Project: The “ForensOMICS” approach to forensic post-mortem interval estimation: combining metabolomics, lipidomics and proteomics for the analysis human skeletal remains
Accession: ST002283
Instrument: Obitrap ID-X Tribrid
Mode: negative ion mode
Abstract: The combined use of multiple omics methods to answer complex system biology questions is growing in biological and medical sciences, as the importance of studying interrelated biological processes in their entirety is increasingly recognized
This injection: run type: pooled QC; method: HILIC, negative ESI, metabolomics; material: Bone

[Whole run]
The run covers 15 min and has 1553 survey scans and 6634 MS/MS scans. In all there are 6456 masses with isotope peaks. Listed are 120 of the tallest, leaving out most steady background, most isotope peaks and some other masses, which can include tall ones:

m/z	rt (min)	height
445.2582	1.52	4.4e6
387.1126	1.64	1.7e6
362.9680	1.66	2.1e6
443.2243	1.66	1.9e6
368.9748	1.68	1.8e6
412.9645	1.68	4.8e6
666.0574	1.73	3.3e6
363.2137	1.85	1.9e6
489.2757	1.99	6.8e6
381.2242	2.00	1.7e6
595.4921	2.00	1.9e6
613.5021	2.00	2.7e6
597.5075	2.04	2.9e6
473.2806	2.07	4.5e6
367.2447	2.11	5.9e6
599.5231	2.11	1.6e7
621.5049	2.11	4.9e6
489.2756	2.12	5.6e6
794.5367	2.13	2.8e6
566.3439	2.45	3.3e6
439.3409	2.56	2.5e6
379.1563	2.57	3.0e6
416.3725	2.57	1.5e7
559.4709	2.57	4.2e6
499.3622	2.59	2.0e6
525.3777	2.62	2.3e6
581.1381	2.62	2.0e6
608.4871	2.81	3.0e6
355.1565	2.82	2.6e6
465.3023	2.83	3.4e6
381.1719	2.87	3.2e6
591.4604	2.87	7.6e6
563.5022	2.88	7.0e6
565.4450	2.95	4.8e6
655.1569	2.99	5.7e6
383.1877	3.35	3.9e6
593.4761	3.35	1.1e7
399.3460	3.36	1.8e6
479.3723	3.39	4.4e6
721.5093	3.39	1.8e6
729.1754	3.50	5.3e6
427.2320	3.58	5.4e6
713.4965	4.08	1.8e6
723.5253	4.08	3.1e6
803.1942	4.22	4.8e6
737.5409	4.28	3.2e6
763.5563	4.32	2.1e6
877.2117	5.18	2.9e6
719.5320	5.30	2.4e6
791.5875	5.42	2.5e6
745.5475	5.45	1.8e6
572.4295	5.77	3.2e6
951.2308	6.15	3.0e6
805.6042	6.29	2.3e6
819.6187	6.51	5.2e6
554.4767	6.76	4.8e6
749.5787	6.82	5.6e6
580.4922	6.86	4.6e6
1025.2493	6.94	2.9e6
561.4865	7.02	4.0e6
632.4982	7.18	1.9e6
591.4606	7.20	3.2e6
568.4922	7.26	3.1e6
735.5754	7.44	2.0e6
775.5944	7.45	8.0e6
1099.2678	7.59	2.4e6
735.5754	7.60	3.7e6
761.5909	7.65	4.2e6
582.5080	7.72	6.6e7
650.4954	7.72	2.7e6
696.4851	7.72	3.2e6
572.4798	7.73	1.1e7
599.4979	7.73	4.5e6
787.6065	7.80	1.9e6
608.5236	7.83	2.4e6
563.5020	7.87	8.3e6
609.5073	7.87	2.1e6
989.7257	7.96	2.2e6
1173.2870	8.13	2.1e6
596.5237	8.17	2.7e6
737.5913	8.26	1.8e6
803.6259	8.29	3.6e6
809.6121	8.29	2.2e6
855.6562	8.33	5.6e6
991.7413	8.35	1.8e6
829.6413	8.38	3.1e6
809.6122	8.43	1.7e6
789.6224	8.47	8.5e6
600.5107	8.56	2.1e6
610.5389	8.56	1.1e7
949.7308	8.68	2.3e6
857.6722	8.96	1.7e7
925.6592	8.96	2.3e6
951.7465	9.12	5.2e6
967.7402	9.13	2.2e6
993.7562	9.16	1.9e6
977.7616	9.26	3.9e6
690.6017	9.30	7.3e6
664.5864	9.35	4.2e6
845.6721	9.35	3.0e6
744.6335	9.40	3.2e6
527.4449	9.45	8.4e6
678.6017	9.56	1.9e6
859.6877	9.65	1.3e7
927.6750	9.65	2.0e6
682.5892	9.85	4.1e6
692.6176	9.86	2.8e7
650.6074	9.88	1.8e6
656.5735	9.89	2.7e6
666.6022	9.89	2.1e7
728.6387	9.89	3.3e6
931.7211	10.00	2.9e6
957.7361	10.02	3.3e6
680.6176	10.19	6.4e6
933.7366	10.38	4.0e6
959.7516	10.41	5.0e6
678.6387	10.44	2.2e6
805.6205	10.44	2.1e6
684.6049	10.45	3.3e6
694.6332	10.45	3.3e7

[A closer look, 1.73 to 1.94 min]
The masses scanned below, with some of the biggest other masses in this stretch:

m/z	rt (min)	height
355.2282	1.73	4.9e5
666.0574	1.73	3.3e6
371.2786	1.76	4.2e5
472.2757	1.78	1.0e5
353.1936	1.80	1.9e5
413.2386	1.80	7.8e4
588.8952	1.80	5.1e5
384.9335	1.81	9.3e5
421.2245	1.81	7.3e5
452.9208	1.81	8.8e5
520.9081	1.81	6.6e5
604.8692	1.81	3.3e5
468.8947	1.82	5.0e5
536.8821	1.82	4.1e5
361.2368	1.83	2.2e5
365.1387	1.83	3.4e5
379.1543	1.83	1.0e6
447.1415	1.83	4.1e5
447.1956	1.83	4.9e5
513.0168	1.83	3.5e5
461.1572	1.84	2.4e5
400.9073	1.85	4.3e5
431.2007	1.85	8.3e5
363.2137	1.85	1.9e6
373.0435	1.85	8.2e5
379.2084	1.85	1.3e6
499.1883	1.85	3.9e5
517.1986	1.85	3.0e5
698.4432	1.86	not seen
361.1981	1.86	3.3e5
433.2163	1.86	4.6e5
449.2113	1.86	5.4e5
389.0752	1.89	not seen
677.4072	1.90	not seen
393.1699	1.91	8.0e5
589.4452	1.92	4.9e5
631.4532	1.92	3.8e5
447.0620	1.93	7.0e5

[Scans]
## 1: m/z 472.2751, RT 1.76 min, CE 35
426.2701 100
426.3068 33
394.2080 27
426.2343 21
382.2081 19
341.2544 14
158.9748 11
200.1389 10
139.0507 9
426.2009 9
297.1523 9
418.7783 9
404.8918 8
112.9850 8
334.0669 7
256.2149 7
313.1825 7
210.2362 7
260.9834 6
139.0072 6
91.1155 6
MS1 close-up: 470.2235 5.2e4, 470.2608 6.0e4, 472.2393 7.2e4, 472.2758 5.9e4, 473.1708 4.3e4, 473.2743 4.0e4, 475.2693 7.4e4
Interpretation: Losses from the precursor: CH2O2 to 426.2701. The spectrum may be mixed.

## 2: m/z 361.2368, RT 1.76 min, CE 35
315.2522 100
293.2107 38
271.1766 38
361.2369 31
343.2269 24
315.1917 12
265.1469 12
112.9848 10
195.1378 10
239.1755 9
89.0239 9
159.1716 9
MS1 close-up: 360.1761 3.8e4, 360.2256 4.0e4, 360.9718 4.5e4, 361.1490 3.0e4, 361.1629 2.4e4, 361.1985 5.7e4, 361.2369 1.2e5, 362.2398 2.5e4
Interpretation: Composition C22H33O4-; not identified further. A better scan would help confirm this. Some main peaks are unassigned, so the spectrum may be mixed. The spectrum may be mixed.

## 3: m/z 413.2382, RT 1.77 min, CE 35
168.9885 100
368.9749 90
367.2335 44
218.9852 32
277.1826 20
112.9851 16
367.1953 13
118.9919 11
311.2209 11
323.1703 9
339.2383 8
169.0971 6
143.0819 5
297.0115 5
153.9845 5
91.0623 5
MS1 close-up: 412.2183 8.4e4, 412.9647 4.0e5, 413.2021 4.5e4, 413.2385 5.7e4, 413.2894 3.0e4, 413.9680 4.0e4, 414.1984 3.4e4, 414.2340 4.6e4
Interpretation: Losses from the precursor: CH2O2 to 367.2335. The spectrum may be mixed.

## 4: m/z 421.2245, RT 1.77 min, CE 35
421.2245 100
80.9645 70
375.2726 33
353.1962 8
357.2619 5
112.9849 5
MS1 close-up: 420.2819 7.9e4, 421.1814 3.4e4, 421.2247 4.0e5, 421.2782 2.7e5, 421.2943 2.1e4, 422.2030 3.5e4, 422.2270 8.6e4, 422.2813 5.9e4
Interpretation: Ion C20H37O7S-, likely [M-H]- of C20H38O7S; structure open.
Ranked candidates for C20H38O7S [M-H]-:
- 0.26 Docusate, CCCCC(CC)COC(=O)CC(C(=O)OCC(CC)CCCC)S(=O)(=O)O
- 0.10 1,4-dioctoxy-1,4-dioxobutane-2-sulfonic acid, CCCCCCCCOC(=O)CC(C(=O)OCCCCCCCC)S(=O)(=O)O
- 0.08 2,3-bis(2-ethylhexyl)-2-sulfobutanedioic acid, CCCCC(CC)CC(C(=O)O)C(CC(CC)CCCC)(C(=O)O)S(=O)(=O)O
- 0.56 not listed
Peaks:
- 421.2245 = C20H37O7S- precursor
- 357.2619 = C20H37O5- (loss of O2S)
- 80.9645 = HO3S-

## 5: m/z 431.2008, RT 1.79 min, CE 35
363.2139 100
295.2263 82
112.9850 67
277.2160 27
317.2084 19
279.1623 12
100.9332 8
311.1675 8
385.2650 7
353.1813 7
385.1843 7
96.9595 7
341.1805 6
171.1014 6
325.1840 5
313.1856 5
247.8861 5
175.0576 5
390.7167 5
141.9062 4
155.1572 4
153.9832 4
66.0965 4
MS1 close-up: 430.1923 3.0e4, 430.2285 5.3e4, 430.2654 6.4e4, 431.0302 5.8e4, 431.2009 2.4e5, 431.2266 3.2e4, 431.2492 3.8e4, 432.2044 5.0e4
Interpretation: Reads as magnesium adduct ion (MgC15H36N2O8Cl-).

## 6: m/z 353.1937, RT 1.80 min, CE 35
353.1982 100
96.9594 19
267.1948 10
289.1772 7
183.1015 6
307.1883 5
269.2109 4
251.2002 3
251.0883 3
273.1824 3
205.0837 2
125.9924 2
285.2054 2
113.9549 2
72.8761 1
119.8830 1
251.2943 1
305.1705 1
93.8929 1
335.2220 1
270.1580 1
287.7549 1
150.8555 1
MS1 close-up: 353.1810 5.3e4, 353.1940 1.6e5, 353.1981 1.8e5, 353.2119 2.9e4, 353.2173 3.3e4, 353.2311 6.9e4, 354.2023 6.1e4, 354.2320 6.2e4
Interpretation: Losses from the precursor: CH2O2 + H2O to 289.1772, C3H2O3 to 267.1948. The spectrum may be mixed.

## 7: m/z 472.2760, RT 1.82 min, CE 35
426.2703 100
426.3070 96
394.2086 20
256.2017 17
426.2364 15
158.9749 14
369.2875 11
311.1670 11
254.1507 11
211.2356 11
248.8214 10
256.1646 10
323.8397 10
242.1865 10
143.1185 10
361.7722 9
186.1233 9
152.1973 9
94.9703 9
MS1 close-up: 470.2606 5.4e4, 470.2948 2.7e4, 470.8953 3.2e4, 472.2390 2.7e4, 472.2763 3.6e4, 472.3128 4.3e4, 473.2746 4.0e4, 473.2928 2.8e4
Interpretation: Tentative composition C21H38N5O7-. A better scan would help confirm this. The spectrum may be mixed.
Peaks:
- 426.2703 = C20H36N5O5- (loss of CH2O2)
- 426.2364 = C19H32N5O6- (loss of C2H6O)
- 394.2086 = C18H28N5O5-
- 369.2875 = C19H37N4O3-
- 256.2017 = C13H26N3O2-
- 256.1646 = C12H22N3O3-
- 254.1507 = C12H20N3O3-
- 242.1865 = C12H24N3O2-
- 186.1233 = C8H16N3O2-
- 143.1185 = C7H15N2O-

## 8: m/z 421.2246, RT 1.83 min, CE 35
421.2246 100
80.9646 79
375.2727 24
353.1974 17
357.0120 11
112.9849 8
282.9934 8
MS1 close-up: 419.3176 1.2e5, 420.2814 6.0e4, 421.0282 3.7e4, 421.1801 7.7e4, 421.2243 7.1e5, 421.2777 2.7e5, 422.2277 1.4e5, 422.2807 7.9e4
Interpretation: Ion C20H37O7S-, likely [M-H]- of C20H38O7S; structure open.
Ranked candidates for C20H38O7S [M-H]-:
- 0.26 Docusate, CCCCC(CC)COC(=O)CC(C(=O)OCC(CC)CCCC)S(=O)(=O)O
- 0.10 1,4-dioctoxy-1,4-dioxobutane-2-sulfonic acid, CCCCCCCCOC(=O)CC(C(=O)OCCCCCCCC)S(=O)(=O)O
- 0.08 2,3-bis(2-ethylhexyl)-2-sulfobutanedioic acid, CCCCC(CC)CC(C(=O)O)C(CC(CC)CCCC)(C(=O)O)S(=O)(=O)O
- 0.56 not listed
Peaks:
- 421.2246 = C20H37O7S- precursor
- 80.9646 = HO3S-

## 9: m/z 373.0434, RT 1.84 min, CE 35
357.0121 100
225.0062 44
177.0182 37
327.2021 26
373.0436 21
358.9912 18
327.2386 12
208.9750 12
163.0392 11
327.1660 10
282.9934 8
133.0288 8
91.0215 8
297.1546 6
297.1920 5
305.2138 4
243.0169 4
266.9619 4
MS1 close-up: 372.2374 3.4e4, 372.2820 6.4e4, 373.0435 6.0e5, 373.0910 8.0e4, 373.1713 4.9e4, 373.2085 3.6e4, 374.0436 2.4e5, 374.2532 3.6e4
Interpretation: Ranked ion formulas (unconfirmed): C16H13N4O3S2- 0.17.

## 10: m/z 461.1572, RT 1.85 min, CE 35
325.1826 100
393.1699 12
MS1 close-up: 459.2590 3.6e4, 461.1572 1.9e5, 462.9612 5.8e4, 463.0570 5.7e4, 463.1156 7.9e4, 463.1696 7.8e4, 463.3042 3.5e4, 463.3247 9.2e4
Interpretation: Ranked ion formulas (unconfirmed): C23H29N2O4S2- 0.16.

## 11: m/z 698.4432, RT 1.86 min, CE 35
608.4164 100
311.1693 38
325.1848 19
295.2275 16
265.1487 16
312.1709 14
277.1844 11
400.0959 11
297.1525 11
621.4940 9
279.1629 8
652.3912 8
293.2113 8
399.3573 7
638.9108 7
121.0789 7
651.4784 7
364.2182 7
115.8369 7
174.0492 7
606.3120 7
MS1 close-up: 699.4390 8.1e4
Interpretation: Ion C33H60N7O9-, likely [M+HCOO]- of C32H59N7O7; structure open. A better scan would help confirm this.
Peaks:
- 652.3912 = C32H54N5O9- (loss of CH6N2)
- 399.3573 = C23H47N2O3-
- 364.2182 = C14H30N5O6-
- 295.2275 = C18H31O3-
- 279.1629 = C17H19N4-
- 277.1844 = C11H25N4O4-

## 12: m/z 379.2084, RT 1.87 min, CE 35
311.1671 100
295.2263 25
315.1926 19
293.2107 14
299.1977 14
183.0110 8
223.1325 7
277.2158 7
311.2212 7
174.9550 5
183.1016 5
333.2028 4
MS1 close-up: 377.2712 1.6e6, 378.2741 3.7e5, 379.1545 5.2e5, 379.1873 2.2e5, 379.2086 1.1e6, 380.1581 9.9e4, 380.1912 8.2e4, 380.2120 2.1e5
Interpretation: Losses from the precursor: CH2O2 + H2O to 315.1926. Ranked ion formulas (unconfirmed): C21H31O6- 0.26.

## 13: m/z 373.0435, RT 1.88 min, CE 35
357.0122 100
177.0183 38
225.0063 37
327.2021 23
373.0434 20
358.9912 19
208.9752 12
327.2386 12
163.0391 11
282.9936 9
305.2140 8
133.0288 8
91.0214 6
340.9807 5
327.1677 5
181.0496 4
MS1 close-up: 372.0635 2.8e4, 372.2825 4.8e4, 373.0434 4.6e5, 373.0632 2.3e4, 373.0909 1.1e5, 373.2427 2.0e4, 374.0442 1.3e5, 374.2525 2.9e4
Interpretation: Ranked ion formulas (unconfirmed): C16H13N4O3S2- 0.18.

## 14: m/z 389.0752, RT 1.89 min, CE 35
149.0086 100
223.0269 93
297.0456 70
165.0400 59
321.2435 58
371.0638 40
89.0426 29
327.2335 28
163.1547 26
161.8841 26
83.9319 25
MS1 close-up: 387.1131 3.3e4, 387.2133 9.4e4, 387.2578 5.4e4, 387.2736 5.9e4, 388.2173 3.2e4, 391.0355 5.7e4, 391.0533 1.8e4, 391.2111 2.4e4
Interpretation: Losses from the precursor: H2O to 371.0638.

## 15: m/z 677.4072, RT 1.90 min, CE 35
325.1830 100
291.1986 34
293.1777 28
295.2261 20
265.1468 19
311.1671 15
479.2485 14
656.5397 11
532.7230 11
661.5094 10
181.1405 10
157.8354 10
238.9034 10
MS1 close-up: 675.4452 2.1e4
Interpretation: Ion C34H61O13-, likely [M-H]- of C34H62O13; structure open. Class: Fatty Acyls. A better scan would help confirm this.
Ranked candidates for C34H62O13 [M-H]-:
- 0.19 CCCCCCCCCC(CC(=O)O)OC(=O)CC(CCCCCCC)OC1OC(C)C(O)C(O)C1OC1OC(C)C(O)C(O)C1O
- 0.04 CCCCCCCCCC(CC(=O)OC(CCCCCCC)CC(=O)O)OC1OC(C)C(O)C(O)C1OC1OC(C)C(O)C(O)C1O
- 0.77 not listed
Peaks:
- 479.2485 = C22H39O11-
- 325.1830 = C14H29O8-
- 295.2261 = C18H31O3-

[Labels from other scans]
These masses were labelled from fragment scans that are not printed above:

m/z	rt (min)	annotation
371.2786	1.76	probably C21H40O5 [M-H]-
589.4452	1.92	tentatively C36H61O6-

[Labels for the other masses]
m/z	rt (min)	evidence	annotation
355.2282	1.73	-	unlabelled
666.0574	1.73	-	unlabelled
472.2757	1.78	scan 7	tentatively C21H38N5O7- (the spectrum may be mixed)
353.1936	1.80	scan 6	unlabelled
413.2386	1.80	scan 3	unlabelled
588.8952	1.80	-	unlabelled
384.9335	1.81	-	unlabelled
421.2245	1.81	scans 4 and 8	probably C20H38O7S [M-H]-
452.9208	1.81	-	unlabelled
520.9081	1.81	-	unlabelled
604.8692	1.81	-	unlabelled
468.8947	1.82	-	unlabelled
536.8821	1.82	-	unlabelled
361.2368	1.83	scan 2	probably C22H33O4- (the spectrum may be mixed)
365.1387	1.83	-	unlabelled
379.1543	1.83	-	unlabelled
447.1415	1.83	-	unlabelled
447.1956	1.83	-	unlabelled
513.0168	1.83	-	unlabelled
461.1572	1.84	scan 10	unlabelled
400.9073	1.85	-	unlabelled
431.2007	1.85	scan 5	probably a magnesium adduct ion
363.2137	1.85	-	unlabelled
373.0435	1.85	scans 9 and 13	unlabelled
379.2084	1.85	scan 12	unlabelled
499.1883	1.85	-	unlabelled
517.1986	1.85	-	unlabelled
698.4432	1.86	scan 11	probably C32H59N7O7 [M+HCOO]- (not in the survey scan, so doubtful)
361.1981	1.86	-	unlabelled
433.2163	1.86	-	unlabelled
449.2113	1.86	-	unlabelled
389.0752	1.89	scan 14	unlabelled
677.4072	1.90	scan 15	probably C34H62O13 [M-H]- (not in the survey scan, so doubtful)
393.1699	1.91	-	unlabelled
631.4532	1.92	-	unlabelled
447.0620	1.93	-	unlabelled